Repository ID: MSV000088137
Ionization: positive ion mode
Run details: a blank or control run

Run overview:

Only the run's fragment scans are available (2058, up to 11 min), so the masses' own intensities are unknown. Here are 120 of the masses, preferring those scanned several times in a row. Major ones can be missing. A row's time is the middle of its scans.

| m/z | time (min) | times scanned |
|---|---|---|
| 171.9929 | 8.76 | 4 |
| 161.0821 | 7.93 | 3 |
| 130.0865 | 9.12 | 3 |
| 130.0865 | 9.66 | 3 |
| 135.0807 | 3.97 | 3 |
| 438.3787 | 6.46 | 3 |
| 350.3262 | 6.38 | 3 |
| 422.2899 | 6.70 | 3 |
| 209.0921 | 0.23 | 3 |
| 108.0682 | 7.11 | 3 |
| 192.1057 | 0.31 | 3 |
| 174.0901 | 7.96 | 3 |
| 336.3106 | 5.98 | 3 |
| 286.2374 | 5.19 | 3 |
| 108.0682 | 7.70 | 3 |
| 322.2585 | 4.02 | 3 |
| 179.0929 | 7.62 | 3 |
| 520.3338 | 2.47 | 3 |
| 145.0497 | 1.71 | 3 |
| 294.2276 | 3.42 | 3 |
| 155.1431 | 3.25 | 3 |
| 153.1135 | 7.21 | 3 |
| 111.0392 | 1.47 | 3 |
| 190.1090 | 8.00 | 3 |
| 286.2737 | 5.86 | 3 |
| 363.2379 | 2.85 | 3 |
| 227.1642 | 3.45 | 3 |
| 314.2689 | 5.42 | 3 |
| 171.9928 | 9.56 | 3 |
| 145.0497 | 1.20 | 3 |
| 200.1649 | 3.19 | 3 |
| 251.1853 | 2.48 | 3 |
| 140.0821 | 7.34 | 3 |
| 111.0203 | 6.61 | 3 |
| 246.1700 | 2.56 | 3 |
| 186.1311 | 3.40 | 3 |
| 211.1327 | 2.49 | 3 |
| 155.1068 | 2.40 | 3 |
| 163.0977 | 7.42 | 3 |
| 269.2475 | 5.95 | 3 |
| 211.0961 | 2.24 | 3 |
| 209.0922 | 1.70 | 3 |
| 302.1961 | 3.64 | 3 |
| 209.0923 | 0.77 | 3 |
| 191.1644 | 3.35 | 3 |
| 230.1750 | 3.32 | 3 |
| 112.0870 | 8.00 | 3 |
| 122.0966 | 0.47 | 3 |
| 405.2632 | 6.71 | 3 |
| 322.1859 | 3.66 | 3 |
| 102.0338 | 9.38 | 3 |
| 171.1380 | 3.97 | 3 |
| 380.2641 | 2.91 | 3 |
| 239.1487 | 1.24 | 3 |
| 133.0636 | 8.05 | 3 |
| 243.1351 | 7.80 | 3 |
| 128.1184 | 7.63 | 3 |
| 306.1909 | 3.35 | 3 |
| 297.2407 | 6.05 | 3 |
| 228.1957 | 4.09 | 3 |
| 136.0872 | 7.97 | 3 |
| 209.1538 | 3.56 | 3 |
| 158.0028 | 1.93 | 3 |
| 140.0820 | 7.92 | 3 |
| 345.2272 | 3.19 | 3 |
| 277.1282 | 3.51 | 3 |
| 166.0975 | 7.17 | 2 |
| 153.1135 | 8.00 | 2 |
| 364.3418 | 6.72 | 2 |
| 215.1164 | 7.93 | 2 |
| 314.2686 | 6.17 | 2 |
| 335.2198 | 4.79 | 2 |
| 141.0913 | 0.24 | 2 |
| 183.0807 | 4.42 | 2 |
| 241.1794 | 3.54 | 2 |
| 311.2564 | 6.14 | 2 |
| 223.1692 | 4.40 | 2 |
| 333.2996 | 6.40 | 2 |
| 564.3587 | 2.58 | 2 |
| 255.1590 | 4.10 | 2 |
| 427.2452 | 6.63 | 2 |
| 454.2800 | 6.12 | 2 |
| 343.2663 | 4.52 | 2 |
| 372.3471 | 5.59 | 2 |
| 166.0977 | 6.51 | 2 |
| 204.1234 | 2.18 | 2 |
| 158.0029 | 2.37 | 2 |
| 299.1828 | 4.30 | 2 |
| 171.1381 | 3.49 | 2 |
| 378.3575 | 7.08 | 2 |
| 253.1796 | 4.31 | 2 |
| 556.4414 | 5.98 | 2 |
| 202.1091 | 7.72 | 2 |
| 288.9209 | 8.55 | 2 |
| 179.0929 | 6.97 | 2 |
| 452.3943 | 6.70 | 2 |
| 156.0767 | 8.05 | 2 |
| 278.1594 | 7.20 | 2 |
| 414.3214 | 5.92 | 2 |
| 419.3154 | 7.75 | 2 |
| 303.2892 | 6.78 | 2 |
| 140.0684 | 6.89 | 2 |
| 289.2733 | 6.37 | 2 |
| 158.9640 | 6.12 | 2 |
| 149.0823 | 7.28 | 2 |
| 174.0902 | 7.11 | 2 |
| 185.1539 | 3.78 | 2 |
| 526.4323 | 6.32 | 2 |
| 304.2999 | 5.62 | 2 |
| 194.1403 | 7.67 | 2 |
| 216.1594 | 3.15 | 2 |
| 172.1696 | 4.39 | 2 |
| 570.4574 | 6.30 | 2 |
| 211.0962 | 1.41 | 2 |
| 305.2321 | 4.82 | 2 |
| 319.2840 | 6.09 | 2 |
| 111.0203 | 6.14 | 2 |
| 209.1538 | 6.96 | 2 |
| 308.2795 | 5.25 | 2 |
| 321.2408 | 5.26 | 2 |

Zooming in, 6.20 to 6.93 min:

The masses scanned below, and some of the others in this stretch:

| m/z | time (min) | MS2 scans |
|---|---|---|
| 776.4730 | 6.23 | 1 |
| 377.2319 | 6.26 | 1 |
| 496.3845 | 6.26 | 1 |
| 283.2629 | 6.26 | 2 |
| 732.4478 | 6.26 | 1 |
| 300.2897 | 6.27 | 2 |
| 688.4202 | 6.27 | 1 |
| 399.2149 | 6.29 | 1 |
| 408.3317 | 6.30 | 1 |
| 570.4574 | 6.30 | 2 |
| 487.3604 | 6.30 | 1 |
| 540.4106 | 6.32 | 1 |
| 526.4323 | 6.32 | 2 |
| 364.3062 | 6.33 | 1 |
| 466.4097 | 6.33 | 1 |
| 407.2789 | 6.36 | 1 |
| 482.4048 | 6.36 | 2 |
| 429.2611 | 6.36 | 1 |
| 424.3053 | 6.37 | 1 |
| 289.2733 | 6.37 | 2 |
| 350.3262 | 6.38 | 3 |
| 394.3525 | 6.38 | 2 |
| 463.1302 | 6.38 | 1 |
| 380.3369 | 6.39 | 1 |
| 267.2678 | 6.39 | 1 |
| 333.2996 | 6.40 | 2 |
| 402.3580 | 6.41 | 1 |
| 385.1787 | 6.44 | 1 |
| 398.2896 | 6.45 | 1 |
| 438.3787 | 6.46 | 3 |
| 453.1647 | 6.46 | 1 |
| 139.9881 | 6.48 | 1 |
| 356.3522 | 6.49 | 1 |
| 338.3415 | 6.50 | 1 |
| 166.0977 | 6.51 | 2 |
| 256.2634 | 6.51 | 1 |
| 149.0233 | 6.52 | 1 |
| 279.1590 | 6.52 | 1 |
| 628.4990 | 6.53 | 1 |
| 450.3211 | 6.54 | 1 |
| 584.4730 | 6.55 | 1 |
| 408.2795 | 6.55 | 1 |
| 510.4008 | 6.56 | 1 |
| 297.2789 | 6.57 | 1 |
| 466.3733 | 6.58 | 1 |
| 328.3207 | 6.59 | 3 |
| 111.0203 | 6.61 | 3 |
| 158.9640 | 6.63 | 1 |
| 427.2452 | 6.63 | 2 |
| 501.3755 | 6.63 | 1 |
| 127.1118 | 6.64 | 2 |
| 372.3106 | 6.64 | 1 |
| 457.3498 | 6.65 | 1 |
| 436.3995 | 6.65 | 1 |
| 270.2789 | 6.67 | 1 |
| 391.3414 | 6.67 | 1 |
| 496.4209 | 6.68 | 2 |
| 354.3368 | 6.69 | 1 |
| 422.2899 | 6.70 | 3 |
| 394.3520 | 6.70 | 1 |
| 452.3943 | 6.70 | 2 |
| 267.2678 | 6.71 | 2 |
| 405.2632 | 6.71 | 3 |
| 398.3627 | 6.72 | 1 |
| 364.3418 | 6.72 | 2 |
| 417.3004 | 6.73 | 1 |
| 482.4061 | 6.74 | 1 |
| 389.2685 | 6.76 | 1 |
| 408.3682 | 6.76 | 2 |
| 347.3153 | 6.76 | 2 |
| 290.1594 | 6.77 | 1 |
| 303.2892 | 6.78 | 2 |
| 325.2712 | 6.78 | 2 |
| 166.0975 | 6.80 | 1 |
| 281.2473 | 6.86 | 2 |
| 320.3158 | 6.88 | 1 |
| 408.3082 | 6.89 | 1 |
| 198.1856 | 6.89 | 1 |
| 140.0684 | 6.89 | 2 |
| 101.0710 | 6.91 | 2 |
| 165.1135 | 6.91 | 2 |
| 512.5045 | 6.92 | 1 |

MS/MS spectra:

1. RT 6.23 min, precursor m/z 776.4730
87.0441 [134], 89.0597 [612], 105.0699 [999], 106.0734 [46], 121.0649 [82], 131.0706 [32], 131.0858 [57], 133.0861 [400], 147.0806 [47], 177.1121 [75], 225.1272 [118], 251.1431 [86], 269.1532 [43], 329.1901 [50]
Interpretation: Low-mass fragments fit 133.0861 C6H13O3+, 131.0858 C10H11+, 121.0649 C8H9O+, 105.0699 C8H9+, 89.0597 C4H9O2+, 87.0441 C4H7O2+.

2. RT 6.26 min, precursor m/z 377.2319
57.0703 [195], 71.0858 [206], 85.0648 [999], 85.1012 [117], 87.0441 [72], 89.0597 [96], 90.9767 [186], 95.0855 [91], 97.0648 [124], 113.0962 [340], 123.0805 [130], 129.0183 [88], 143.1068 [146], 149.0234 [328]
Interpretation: Likely formula C22H32O5 ([M+H]+, ion C22H33O5+). (p = 0.85).
Fragment ions:
m/z 57.0703 C4H9+
m/z 71.0858 C5H11+
m/z 85.0648 C5H9O+
m/z 85.1012 C6H13+
m/z 87.0441 C4H7O2+
m/z 95.0855 C7H11+
m/z 97.0648 C6H9O+
m/z 113.0962 C7H13O+
m/z 129.0183 C5H5O4+
m/z 143.1068 C8H15O2+
m/z 149.0234 C8H5O3+

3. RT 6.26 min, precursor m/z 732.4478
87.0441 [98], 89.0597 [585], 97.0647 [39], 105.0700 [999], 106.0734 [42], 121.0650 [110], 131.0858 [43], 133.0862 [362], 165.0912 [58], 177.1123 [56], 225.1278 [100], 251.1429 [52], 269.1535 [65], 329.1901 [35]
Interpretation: Low-mass fragments fit 133.0862 C6H13O3+, 121.0650 C8H9O+, 105.0700 C8H9+, 89.0597 C4H9O2+, 87.0441 C4H7O2+.

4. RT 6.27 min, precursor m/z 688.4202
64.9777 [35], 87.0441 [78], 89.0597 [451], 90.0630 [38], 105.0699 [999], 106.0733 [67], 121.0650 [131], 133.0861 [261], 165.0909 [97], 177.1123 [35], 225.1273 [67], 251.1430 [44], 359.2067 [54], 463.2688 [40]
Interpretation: Low-mass fragments fit 133.0861 C6H13O3+, 121.0650 C8H9O+, 105.0699 C8H9+, 89.0597 C4H9O2+, 87.0441 C4H7O2+.

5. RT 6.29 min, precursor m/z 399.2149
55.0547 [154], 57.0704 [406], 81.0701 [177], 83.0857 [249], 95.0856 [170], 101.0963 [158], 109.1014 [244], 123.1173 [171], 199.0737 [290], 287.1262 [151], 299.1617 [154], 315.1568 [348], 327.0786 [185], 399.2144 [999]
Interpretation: Elutes with scan 2, and together they fit one molecule, C22H32O5, as [M+H]+ there and [M+Na]+ here. That would make the ion C22H32NaO5+.
Fragment ions:
m/z 55.0547 C4H7+
m/z 57.0704 C4H9+
m/z 81.0701 C6H9+
m/z 83.0857 C6H11+
m/z 95.0856 C7H11+
m/z 101.0963 C6H13O+
m/z 109.1014 C8H13+
m/z 123.1173 C9H15+
m/z 199.0737 C11H12NaO2+
m/z 287.1262 C15H20NaO4+
m/z 299.1617 C17H24NaO3+
m/z 315.1568 C17H24NaO4+ (loss of C5H8O)
m/z 399.2144 C22H32NaO5+ (precursor)

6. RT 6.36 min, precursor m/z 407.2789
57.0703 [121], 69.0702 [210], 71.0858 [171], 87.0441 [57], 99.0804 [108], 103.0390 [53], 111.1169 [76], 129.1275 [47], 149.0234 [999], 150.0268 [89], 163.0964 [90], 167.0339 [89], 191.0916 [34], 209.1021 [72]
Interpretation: Likely formula C24H38O5 ([M+H]+, ion C24H39O5+). (p = 0.76).
Fragment ions:
m/z 57.0703 C4H9+
m/z 69.0702 C5H9+
m/z 71.0858 C5H11+
m/z 87.0441 C4H7O2+
m/z 99.0804 C6H11O+
m/z 103.0390 C4H7O3+
m/z 111.1169 C8H15+
m/z 129.1275 C8H17O+
m/z 149.0234 C8H5O3+
m/z 163.0964 C7H15O4+
m/z 167.0339 C8H7O4+

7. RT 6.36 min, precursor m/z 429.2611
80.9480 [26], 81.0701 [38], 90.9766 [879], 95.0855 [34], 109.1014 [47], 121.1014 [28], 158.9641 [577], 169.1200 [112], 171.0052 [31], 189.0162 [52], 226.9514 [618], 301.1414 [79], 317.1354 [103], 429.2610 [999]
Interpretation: Elutes with scan 6, and together they fit one molecule, C24H38O5, as [M+H]+ there and [M+Na]+ here. So this ion is probably C24H38NaO5+.

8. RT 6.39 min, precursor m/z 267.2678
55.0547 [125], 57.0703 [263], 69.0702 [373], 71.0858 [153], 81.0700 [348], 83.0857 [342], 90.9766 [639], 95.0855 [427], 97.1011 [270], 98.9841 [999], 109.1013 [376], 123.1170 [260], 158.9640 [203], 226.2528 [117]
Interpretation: Likely formula C18H34O ([M+H]+, ion C18H35O+). (p = 0.76). Likely class: Fatty Acyls.
Fragment ions:
m/z 55.0547 C4H7+
m/z 57.0703 C4H9+
m/z 69.0702 C5H9+
m/z 71.0858 C5H11+
m/z 81.0700 C6H9+
m/z 83.0857 C6H11+
m/z 95.0855 C7H11+
m/z 97.1011 C7H13+
m/z 109.1013 C8H13+
m/z 123.1170 C9H15+

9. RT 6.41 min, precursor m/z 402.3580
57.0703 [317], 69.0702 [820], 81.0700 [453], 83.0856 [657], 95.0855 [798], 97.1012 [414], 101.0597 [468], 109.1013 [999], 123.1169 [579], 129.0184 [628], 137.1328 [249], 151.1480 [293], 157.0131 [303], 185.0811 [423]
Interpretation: Likely formula C23H44O4 ([M+NH4]+, ion C23H48NO4+). (p = 0.83).
Fragment ions:
m/z 57.0703 C4H9+
m/z 69.0702 C5H9+
m/z 81.0700 C6H9+
m/z 83.0856 C6H11+
m/z 95.0855 C7H11+
m/z 97.1012 C7H13+
m/z 101.0597 C5H9O2+
m/z 109.1013 C8H13+
m/z 123.1169 C9H15+
m/z 137.1328 C10H17+
m/z 151.1480 C11H19+

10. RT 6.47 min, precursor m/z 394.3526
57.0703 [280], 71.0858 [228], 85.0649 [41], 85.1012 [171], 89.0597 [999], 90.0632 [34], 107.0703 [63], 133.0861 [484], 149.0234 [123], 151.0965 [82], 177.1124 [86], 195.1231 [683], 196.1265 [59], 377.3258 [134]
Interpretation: Likely formula C21H44O5 ([M+NH4]+, ion C21H48NO5+). (p = 0.99). Likely class: Organooxygen compounds.
Fragment ions:
m/z 57.0703 C4H9+
m/z 71.0858 C5H11+
m/z 85.0649 C5H9O+
m/z 85.1012 C6H13+
m/z 107.0703 C4H11O3+
m/z 151.0965 C6H15O4+
m/z 195.1231 C8H19O5+
m/z 377.3258 C21H45O5+ (loss of NH3)

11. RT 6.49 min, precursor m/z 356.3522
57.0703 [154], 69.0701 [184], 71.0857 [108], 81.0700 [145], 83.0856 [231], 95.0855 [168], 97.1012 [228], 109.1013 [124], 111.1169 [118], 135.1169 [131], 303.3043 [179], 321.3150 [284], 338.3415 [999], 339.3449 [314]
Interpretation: Likely formula C22H45NO2 ([M+H]+, ion C22H46NO2+). (p = 0.87). Likely class: Fatty Acyls.
Fragment ions:
m/z 57.0703 C4H9+
m/z 69.0701 C5H9+
m/z 71.0857 C5H11+
m/z 81.0700 C6H9+
m/z 83.0856 C6H11+
m/z 95.0855 C7H11+
m/z 97.1012 C7H13+
m/z 109.1013 C8H13+
m/z 111.1169 C8H15+
m/z 135.1169 C10H15+
m/z 303.3043 C22H39+ (loss of 2 H2O + NH3)
m/z 321.3150 C22H41O+ (loss of H2O + NH3)
m/z 338.3415 C22H44NO+ (loss of H2O)

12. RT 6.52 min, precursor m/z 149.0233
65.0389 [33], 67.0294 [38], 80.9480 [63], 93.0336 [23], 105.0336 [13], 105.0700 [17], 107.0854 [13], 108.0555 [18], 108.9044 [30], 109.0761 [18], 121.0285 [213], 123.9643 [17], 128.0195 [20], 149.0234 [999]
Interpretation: Composition C8H5O3+; not identified further. (p = 1.00).
Fragment ions:
m/z 65.0389 C5H5+ (loss of C3O3)
m/z 93.0336 C6H5O+ (loss of C2O2)
m/z 105.0336 C7H5O+ (loss of CO2)
m/z 121.0285 C7H5O2+ (loss of CO)
m/z 149.0234 C8H5O3+ (precursor)

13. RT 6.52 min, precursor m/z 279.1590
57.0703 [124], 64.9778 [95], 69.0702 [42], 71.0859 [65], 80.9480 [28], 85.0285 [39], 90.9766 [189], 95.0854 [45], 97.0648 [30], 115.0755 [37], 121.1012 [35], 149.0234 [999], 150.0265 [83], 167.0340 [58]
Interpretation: Likely formula C16H22O4 ([M+H]+, ion C16H23O4+). (p = 1.00). Likely class: Benzene and substituted derivatives.
Fragment ions:
m/z 57.0703 C4H9+
m/z 69.0702 C5H9+
m/z 71.0859 C5H11+
m/z 95.0854 C7H11+
m/z 149.0234 C8H5O3+
m/z 167.0340 C8H7O4+
Chance of each structure for C16H22O4 [M+H]+:
MEHP, CCCCC(CC)COC(=O)c1ccccc1C(=O)O 16%
Dibutyl phthalate, CCCCOC(=O)c1ccccc1C(=O)OCCCC 11%
Diisobutyl phthalate, CC(C)COC(=O)c1ccccc1C(=O)OCC(C)C 7%
Octyl hydrogen phthalate, CCCCCCCCOC(=O)c1ccccc1C(=O)O 6%
not listed 60%

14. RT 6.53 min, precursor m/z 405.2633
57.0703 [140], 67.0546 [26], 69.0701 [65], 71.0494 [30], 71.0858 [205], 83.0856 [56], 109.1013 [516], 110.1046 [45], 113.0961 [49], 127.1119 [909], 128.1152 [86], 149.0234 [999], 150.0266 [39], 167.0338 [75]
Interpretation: Likely formula C24H36O5 ([M+H]+, ion C24H37O5+). (p = 0.95). Likely class: Benzene and substituted derivatives.
Fragment ions:
m/z 57.0703 C4H9+
m/z 69.0701 C5H9+
m/z 71.0858 C5H11+
m/z 83.0856 C6H11+
m/z 109.1013 C8H13+
m/z 113.0961 C7H13O+
m/z 127.1119 C8H15O+
m/z 149.0234 C8H5O3+
m/z 167.0338 C8H7O4+

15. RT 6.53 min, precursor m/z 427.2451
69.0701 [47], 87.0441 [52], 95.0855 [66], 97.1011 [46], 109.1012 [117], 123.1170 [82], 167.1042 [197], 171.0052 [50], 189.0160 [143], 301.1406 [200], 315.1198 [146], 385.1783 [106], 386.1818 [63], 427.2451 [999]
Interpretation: Elutes with scan 14, and the two masses fit one molecule, C24H36O5, as [M+H]+ there and [M+Na]+ here. That would make the ion C24H36NaO5+.
Fragment ions:
m/z 69.0701 C5H9+
m/z 87.0441 C4H7O2+
m/z 95.0855 C7H11+
m/z 97.1011 C7H13+
m/z 109.1012 C8H13+
m/z 123.1170 C9H15+
m/z 167.1042 C8H16NaO2+
m/z 189.0160 C8H6NaO4+
m/z 301.1406 C16H22NaO4+
m/z 315.1198 C16H20NaO5+
m/z 427.2451 C24H36NaO5+ (precursor)

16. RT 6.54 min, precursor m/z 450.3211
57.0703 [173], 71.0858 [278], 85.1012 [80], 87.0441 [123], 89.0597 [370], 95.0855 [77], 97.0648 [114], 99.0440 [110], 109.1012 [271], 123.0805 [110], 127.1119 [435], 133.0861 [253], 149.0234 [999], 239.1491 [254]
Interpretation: Composition C26H44NO5+; not identified further. (p = 0.95). Likely class: Benzene and substituted derivatives.
Fragment ions:
m/z 57.0703 C4H9+
m/z 71.0858 C5H11+
m/z 85.1012 C6H13+
m/z 87.0441 C4H7O2+
m/z 95.0855 C7H11+
m/z 97.0648 C6H9O+
m/z 99.0440 C5H7O2+
m/z 109.1012 C8H13+
m/z 127.1119 C8H15O+
m/z 149.0234 C8H5O3+

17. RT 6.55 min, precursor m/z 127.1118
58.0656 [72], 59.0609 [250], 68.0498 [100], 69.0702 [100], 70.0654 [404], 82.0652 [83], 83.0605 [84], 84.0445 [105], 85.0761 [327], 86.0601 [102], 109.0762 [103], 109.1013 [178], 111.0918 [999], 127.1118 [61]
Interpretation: Mass differences fit H2O to 109.1013. Low-mass fragments fit 111.0918 C6H11N2+, 109.1013 C8H13+, 85.0761 C4H9N2+, 83.0605 C4H7N2+, 82.0652 C5H8N+, 70.0654 C4H8N+, 69.0702 C5H9+, 68.0498 C4H6N+, 59.0609 C2H7N2+, 58.0656 C3H8N+.

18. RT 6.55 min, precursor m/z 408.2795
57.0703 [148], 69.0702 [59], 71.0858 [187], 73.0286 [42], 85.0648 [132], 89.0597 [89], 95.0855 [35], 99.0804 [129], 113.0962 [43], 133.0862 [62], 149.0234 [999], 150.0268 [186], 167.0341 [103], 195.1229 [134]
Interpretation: Low-mass fragments fit 133.0862 C6H13O3+, 99.0804 C6H11O+, 89.0597 C4H9O2+, 85.0648 C5H9O+, 71.0858 C5H11+, 69.0702 C5H9+, 57.0703 C4H9+.

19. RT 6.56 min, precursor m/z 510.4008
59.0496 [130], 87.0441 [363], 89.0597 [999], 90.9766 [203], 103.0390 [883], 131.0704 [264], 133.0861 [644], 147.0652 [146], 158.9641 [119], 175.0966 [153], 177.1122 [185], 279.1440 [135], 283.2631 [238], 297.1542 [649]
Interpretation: Tentative formulas, best first: C26H56NO8+, score 0.25. Low-mass fragments fit 147.0652 C6H11O4+, 133.0861 C6H13O3+, 131.0704 C6H11O3+, 103.0390 C4H7O3+, 89.0597 C4H9O2+, 87.0441 C4H7O2+, 59.0496 C3H7O+.

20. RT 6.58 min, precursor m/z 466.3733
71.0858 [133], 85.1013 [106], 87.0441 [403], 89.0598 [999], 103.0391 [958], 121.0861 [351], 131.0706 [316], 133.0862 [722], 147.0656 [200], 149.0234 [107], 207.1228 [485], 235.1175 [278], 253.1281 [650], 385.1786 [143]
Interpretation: Likely formula C24H48O7 ([M+NH4]+, ion C24H52NO7+). (p = 0.81).
Fragment ions:
m/z 71.0858 C5H11+
m/z 85.1013 C6H13+
m/z 87.0441 C4H7O2+
m/z 103.0391 C4H7O3+
m/z 121.0861 C5H13O3+
m/z 131.0706 C6H11O3+
m/z 147.0656 C6H11O4+
m/z 207.1228 C9H19O5+
m/z 235.1175 C10H19O6+
m/z 253.1281 C10H21O7+

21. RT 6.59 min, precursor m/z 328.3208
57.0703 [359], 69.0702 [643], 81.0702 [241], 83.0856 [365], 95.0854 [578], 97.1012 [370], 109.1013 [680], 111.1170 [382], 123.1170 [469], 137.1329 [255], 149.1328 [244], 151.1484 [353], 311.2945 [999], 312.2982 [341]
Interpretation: Likely formula C20H38O2 ([M+NH4]+, ion C20H42NO2+). (p = 0.94).
Fragment ions:
m/z 57.0703 C4H9+
m/z 69.0702 C5H9+
m/z 81.0702 C6H9+
m/z 83.0856 C6H11+
m/z 95.0854 C7H11+
m/z 97.1012 C7H13+
m/z 109.1013 C8H13+
m/z 111.1170 C8H15+
m/z 123.1170 C9H15+
m/z 137.1329 C10H17+
m/z 149.1328 C11H17+
m/z 151.1484 C11H19+
m/z 311.2945 C20H39O2+ (loss of NH3)

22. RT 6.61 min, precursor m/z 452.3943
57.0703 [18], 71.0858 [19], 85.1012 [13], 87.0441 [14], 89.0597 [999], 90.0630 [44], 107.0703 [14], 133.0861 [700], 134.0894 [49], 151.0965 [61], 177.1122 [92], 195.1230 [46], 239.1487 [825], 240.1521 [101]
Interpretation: Likely CCCCCCCCCCCCCCOCCOCCOCCOCCOCCO or a close isomer (C24H50O6, [M+NH4]+). (p = 0.75). Likely class: Organooxygen compounds.
Fragment ions:
m/z 151.0965 C6H15O4+
m/z 195.1230 C8H19O5+
m/z 239.1487 C10H23O6+

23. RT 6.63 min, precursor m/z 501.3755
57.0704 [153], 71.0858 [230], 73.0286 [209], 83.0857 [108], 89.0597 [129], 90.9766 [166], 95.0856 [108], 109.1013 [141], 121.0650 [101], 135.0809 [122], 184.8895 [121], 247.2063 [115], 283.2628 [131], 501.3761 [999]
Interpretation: Likely formula C26H54O7 ([M+Na]+, ion C26H54NaO7+). This ion alone may not settle the call. (p = 0.79).
Fragment ions:
m/z 57.0704 C4H9+
m/z 71.0858 C5H11+
m/z 73.0286 C3H5O2+
m/z 83.0857 C6H11+
m/z 95.0856 C7H11+
m/z 109.1013 C8H13+
m/z 121.0650 C8H9O+
m/z 135.0809 C9H11O+
m/z 247.2063 C17H27O+
m/z 283.2628 C18H35O2+
m/z 501.3761 C26H54NaO7+ (precursor)

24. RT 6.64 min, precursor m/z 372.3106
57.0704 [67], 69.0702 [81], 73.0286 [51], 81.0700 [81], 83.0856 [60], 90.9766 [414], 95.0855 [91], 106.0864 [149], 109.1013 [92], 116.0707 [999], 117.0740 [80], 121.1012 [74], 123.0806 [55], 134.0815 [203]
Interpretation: Composition C21H42NO4+; not identified further. (p = 1.00).
Fragment ions:
m/z 57.0704 C4H9+
m/z 69.0702 C5H9+
m/z 73.0286 C3H5O2+
m/z 81.0700 C6H9+
m/z 83.0856 C6H11+
m/z 95.0855 C7H11+
m/z 106.0864 C4H12NO2+
m/z 109.1013 C8H13+
m/z 116.0707 C5H10NO2+
m/z 121.1012 C9H13+
m/z 134.0815 C5H12NO3+

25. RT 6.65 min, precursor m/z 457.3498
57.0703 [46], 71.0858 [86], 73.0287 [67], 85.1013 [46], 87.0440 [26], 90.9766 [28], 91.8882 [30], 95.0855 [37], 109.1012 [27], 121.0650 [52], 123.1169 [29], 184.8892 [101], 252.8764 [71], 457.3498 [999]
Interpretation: Elutes with scan 22, and together they fit one molecule, C24H50O6, as [M+NH4]+ there and [M+Na]+ here. That would make the ion C24H50NaO6+.
Fragment ions:
m/z 57.0703 C4H9+
m/z 71.0858 C5H11+
m/z 73.0287 C3H5O2+
m/z 85.1013 C6H13+
m/z 87.0440 C4H7O2+
m/z 95.0855 C7H11+
m/z 109.1012 C8H13+
m/z 121.0650 C8H9O+
m/z 123.1169 C9H15+
m/z 457.3498 C24H50NaO6+ (precursor)

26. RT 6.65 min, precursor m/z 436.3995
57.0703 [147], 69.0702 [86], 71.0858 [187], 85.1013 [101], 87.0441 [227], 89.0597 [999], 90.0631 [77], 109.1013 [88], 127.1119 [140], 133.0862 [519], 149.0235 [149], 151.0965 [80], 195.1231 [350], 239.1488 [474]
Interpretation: [M+NH4]+ of C24H50O5; a weak lead is 2-[2-[2-(2-hexadecoxyethoxy)ethoxy]ethoxy]ethanol, CCCCCCCCCCCCCCCCOCCOCCOCCOCCO or something close to it. (p = 0.60). Likely class: Organooxygen compounds.
Fragment ions:
m/z 57.0703 C4H9+
m/z 69.0702 C5H9+
m/z 71.0858 C5H11+
m/z 85.1013 C6H13+
m/z 87.0441 C4H7O2+
m/z 109.1013 C8H13+
m/z 127.1119 C8H15O+
m/z 151.0965 C6H15O4+
m/z 195.1231 C8H19O5+

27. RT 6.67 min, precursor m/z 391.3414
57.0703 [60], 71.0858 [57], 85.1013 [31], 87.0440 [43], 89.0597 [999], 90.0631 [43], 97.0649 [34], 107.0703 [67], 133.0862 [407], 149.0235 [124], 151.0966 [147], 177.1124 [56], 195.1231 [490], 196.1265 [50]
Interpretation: Likely 2-[2-[2-(2-tetradecoxyethoxy)ethoxy]ethoxy]ethanol, CCCCCCCCCCCCCCOCCOCCOCCOCCO or a close isomer (C22H46O5, [M+H]+). (p = 0.71). Likely class: Organooxygen compounds.
Fragment ions:
m/z 57.0703 C4H9+
m/z 71.0858 C5H11+
m/z 87.0440 C4H7O2+
m/z 107.0703 C4H11O3+
m/z 151.0966 C6H15O4+
m/z 195.1231 C8H19O5+

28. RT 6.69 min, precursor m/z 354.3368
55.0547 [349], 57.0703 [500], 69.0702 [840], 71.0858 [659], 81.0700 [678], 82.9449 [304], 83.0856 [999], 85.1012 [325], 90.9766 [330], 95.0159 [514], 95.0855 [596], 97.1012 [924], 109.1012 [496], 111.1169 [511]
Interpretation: Composition C22H44NO2+; not identified further. (p = 1.00).
Fragment ions:
m/z 55.0547 C4H7+
m/z 57.0703 C4H9+
m/z 69.0702 C5H9+
m/z 71.0858 C5H11+
m/z 81.0700 C6H9+
m/z 83.0856 C6H11+
m/z 85.1012 C6H13+
m/z 95.0855 C7H11+
m/z 97.1012 C7H13+
m/z 109.1012 C8H13+
m/z 111.1169 C8H15+

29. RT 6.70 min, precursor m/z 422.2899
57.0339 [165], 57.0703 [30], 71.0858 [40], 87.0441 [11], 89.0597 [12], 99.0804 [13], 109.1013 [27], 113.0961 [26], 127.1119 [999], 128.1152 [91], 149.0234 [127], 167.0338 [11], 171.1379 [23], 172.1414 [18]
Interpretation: Appears at about the same time as scan 14, and together they fit one molecule, C24H36O5, as [M+H]+ there and [M+NH4]+ here. So this ion is probably C24H40NO5+.
Fragment ions:
m/z 57.0339 C3H5O+
m/z 127.1119 C8H15O+
m/z 149.0234 C8H5O3+

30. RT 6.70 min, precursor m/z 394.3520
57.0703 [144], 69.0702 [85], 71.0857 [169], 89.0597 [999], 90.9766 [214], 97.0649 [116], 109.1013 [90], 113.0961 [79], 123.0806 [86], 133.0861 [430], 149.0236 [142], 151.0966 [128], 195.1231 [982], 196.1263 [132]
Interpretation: Likely formula C21H44O5 ([M+NH4]+, ion C21H48NO5+). (p = 0.92). Likely class: Organooxygen compounds.
Fragment ions:
m/z 57.0703 C4H9+
m/z 69.0702 C5H9+
m/z 71.0857 C5H11+
m/z 97.0649 C6H9O+
m/z 109.1013 C8H13+
m/z 113.0961 C7H13O+
m/z 151.0966 C6H15O4+
m/z 195.1231 C8H19O5+
Chance of each structure for C21H44O5 [M+NH4]+:
2-[2-[2-(2-tridecoxyethoxy)ethoxy]ethoxy]ethanol, CCCCCCCCCCCCCOCCOCCOCCOCCO 13%
2-[2-[2-(2-tridecan-7-yloxyethoxy)ethoxy]ethoxy]ethanol, CCCCCCC(CCCCCC)OCCOCCOCCOCCO 6%
CCCCCCCCCCCC(C)OCCOCCOCCOCCO (in silico) 4%
not listed 77%

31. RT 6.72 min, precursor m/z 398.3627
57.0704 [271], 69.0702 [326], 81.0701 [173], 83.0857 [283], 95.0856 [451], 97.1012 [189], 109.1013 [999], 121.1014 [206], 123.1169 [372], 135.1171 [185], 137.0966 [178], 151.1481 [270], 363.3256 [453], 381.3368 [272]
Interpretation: Likely formula C24H44O3 ([M+NH4]+, ion C24H48NO3+). (p = 0.97).
Fragment ions:
m/z 57.0704 C4H9+
m/z 69.0702 C5H9+
m/z 81.0701 C6H9+
m/z 83.0857 C6H11+
m/z 95.0856 C7H11+
m/z 97.1012 C7H13+
m/z 109.1013 C8H13+
m/z 121.1014 C9H13+
m/z 123.1169 C9H15+
m/z 135.1171 C10H15+
m/z 137.0966 C9H13O+
m/z 151.1481 C11H19+
m/z 363.3256 C24H43O2+ (loss of H2O + NH3)
m/z 381.3368 C24H45O3+ (loss of NH3)

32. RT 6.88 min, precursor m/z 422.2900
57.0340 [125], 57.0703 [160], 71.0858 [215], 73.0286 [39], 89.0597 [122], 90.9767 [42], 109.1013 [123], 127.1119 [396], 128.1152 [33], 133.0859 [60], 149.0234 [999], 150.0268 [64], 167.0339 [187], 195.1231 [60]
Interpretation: This mass peaks at the same time as that of scan 14, and together they fit one molecule, C24H36O5, as [M+H]+ there and [M+NH4]+ here. So this ion is probably C24H40NO5+.
Fragment ions:
m/z 57.0340 C3H5O+
m/z 57.0703 C4H9+
m/z 71.0858 C5H11+
m/z 109.1013 C8H13+
m/z 127.1119 C8H15O+
m/z 149.0234 C8H5O3+
m/z 167.0339 C8H7O4+
m/z 195.1231 C8H19O5+

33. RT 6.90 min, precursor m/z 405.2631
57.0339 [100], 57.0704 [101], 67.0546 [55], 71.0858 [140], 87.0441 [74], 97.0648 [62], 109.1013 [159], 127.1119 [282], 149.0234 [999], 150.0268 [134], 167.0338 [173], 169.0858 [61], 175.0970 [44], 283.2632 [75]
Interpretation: Composition C24H37O5+; not identified further. (p = 0.93). Likely class: Benzene and substituted derivatives.
Fragment ions:
m/z 57.0339 C3H5O+
m/z 57.0704 C4H9+
m/z 67.0546 C5H7+
m/z 71.0858 C5H11+
m/z 87.0441 C4H7O2+
m/z 97.0648 C6H9O+
m/z 109.1013 C8H13+
m/z 127.1119 C8H15O+
m/z 149.0234 C8H5O3+
m/z 167.0338 C8H7O4+
m/z 169.0858 C9H13O3+
m/z 175.0970 C8H15O4+

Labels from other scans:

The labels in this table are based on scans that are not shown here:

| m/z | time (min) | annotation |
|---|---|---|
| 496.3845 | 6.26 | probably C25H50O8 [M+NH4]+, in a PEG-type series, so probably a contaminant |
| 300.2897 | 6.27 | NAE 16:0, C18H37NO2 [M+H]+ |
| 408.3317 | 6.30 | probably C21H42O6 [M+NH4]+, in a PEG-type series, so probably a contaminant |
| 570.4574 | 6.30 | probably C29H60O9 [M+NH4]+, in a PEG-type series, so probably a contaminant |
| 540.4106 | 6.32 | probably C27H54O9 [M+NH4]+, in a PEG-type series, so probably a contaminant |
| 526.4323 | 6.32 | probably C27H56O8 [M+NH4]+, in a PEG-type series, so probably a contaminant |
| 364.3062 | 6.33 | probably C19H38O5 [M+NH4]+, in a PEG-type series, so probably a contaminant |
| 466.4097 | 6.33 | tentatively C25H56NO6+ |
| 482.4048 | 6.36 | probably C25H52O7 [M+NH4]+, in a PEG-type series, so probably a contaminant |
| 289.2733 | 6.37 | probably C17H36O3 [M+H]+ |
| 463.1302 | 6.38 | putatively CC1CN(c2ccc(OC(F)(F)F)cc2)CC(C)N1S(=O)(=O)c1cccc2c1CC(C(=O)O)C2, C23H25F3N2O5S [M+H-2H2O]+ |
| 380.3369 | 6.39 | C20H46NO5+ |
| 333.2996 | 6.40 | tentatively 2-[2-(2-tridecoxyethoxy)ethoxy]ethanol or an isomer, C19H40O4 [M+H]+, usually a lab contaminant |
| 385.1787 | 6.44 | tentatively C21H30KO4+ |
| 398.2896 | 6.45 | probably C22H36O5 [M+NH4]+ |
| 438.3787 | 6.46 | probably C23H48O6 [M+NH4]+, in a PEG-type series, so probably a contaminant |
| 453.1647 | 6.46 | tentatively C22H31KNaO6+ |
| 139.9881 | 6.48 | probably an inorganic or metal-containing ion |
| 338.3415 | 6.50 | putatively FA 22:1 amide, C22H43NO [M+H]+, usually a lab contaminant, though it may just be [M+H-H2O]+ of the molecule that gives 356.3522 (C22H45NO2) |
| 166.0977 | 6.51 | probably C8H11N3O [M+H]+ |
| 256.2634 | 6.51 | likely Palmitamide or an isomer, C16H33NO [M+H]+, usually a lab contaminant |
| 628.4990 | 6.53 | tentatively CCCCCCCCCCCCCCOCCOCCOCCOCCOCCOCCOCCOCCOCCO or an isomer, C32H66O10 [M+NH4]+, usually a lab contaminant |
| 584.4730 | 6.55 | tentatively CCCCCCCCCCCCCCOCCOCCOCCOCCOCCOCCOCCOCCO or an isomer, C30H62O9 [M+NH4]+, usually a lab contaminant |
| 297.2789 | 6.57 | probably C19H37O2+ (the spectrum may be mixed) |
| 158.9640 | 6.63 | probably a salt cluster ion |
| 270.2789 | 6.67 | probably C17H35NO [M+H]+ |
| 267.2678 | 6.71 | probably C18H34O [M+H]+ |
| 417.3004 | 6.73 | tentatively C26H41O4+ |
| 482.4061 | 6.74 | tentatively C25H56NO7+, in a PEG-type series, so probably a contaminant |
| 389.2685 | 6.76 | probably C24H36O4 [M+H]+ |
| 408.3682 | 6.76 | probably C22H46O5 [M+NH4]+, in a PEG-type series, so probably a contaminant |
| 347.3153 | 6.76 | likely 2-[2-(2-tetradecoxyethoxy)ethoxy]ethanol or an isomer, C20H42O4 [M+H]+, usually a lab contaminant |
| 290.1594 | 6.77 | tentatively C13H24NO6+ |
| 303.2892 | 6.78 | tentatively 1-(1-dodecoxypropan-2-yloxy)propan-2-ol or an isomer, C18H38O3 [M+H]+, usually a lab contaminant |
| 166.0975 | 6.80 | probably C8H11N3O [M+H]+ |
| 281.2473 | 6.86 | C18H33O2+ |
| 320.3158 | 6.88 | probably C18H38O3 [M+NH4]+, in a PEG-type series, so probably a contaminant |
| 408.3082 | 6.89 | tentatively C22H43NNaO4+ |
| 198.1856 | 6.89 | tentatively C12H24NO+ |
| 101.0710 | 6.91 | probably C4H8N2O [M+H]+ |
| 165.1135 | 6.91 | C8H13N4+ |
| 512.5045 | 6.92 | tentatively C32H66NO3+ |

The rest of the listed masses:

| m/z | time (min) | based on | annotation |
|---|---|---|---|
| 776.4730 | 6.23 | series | probably a PEG-type polymer or detergent, in a series 44.026 Da apart in neutral mass |
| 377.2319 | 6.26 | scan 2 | probably C22H32O5 [M+H]+ |
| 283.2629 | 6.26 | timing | probably [M+H-NH3]+ of the molecule that gives 300.2897 (NAE 16:0) |
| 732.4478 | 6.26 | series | probably a PEG-type polymer or detergent, in a series 44.026 Da apart in neutral mass |
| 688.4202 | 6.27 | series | probably a PEG-type polymer or detergent, in a series 44.026 Da apart in neutral mass |
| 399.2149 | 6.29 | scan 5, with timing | probably [M+Na]+ of the molecule that gives 377.2319 (C22H32O5) |
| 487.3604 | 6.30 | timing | probably [M+Na]+ of the molecule that gives 482.4048 (C25H52O7), in a PEG-type series, so probably a contaminant |
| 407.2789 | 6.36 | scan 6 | probably C24H38O5 [M+H]+ |
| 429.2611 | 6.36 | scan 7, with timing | probably [M+Na]+ of the molecule that gives 407.2789 (C24H38O5) |
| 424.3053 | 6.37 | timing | probably [M+NH4]+ of the molecule that gives 407.2789 (C24H38O5) |
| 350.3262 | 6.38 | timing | probably [M+NH4]+ of the molecule that gives 333.2996 (tentatively 2-[2-(2-tridecoxyethoxy)ethoxy]ethanol or an isomer), usually a lab contaminant |
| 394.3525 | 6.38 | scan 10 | probably C21H44O5 [M+NH4]+, in a PEG-type series, so probably a contaminant |
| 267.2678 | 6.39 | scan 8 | probably C18H34O [M+H]+ |
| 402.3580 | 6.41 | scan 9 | probably C23H44O4 [M+NH4]+ |
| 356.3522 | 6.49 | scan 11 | probably C22H45NO2 [M+H]+ |
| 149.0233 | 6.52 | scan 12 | C8H5O3+ |
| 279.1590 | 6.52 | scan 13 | probably C16H22O4 [M+H]+ |
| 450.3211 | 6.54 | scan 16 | C26H44NO5+ |
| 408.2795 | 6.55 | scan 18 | no label |
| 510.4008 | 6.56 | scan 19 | no label |
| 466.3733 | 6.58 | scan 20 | probably C24H48O7 [M+NH4]+ |
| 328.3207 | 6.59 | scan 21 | probably C20H38O2 [M+NH4]+ |
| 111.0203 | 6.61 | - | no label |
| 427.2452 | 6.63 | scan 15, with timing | probably [M+Na]+ of the molecule that gives 405.2632 (C24H36O5) |
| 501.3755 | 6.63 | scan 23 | probably C26H54O7 [M+Na]+ |
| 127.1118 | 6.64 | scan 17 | no label |
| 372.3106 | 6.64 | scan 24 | C21H42NO4+ |
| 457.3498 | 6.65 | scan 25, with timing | probably [M+Na]+ of the molecule that gives 452.3943 (likely CCCCCCCCCCCCCCOCCOCCOCCOCCOCCO or an isomer), usually a lab contaminant |
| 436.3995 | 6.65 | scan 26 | tentatively 2-[2-[2-(2-hexadecoxyethoxy)ethoxy]ethoxy]ethanol or an isomer, C24H50O5 [M+NH4]+, usually a lab contaminant |
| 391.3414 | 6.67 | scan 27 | likely 2-[2-[2-(2-tetradecoxyethoxy)ethoxy]ethoxy]ethanol or an isomer, C22H46O5 [M+H]+, usually a lab contaminant |
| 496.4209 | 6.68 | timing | probably [M+NH4]+ of the molecule that gives 501.3755 (C26H54O7) |
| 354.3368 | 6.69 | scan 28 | C22H44NO2+ |
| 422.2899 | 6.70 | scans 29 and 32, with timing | probably [M+NH4]+ of the molecule that gives 405.2632 (C24H36O5) |
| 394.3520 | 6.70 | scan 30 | probably C21H44O5 [M+NH4]+, in a PEG-type series, so probably a contaminant |
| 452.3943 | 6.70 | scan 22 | likely CCCCCCCCCCCCCCOCCOCCOCCOCCOCCO or an isomer, C24H50O6 [M+NH4]+, usually a lab contaminant |
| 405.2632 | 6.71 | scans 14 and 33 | probably C24H36O5 [M+H]+ |
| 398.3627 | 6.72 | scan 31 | probably C24H44O3 [M+NH4]+ |
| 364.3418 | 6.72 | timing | probably [M+NH4]+ of the molecule that gives 347.3153 (likely 2-[2-(2-tetradecoxyethoxy)ethoxy]ethanol or an isomer), usually a lab contaminant |
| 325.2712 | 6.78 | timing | probably [M+Na]+ of the molecule that gives 303.2892 (tentatively 1-(1-dodecoxypropan-2-yloxy)propan-2-ol or an isomer), usually a lab contaminant |
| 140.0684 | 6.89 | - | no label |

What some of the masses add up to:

- At 6.26 min, 2 masses probably come from one molecule, C22H32O5: 377.2319 [M+H]+ and 399.2149 [M+Na]+.
- At 6.27 min, 2 masses probably come from one molecule, NAE 16:0 (C18H37NO2): 300.2897 [M+H]+ and 283.2629 [M+H-NH3]+.
- At 6.36 min, 3 masses probably come from one molecule, C24H38O5: 407.2789 [M+H]+, 429.2611 [M+Na]+ and 424.3053 [M+NH4]+.
- At 6.36 min, 2 masses probably come from one molecule, C25H52O7, in a PEG-type series, so probably a contaminant: 482.4048 [M+NH4]+ and 487.3604 [M+Na]+.
- At 6.40 min, 2 masses probably come from one molecule, tentatively 2-[2-(2-tridecoxyethoxy)ethoxy]ethanol or an isomer (C19H40O4), usually a lab contaminant: 333.2996 [M+H]+ and 350.3262 [M+NH4]+.
- At 6.63 min, 2 masses probably come from one molecule, C26H54O7: 501.3755 [M+Na]+ and 496.4209 [M+NH4]+.
- At 6.70 min, 2 masses probably come from one molecule, likely CCCCCCCCCCCCCCOCCOCCOCCOCCOCCO or an isomer (C24H50O6), usually a lab contaminant: 452.3943 [M+NH4]+ and 457.3498 [M+Na]+.
- At 6.71 min, 3 masses probably come from one molecule, C24H36O5: 405.2632 [M+H]+, 427.2452 [M+Na]+ and 422.2899 [M+NH4]+.
- At 6.76 min, 2 masses probably come from one molecule, likely 2-[2-(2-tetradecoxyethoxy)ethoxy]ethanol or an isomer (C20H42O4), usually a lab contaminant: 347.3153 [M+H]+ and 364.3418 [M+NH4]+.
- At 6.78 min, 2 masses probably come from one molecule, tentatively 1-(1-dodecoxypropan-2-yloxy)propan-2-ol or an isomer (C18H38O3), usually a lab contaminant: 303.2892 [M+H]+ and 325.2712 [M+Na]+.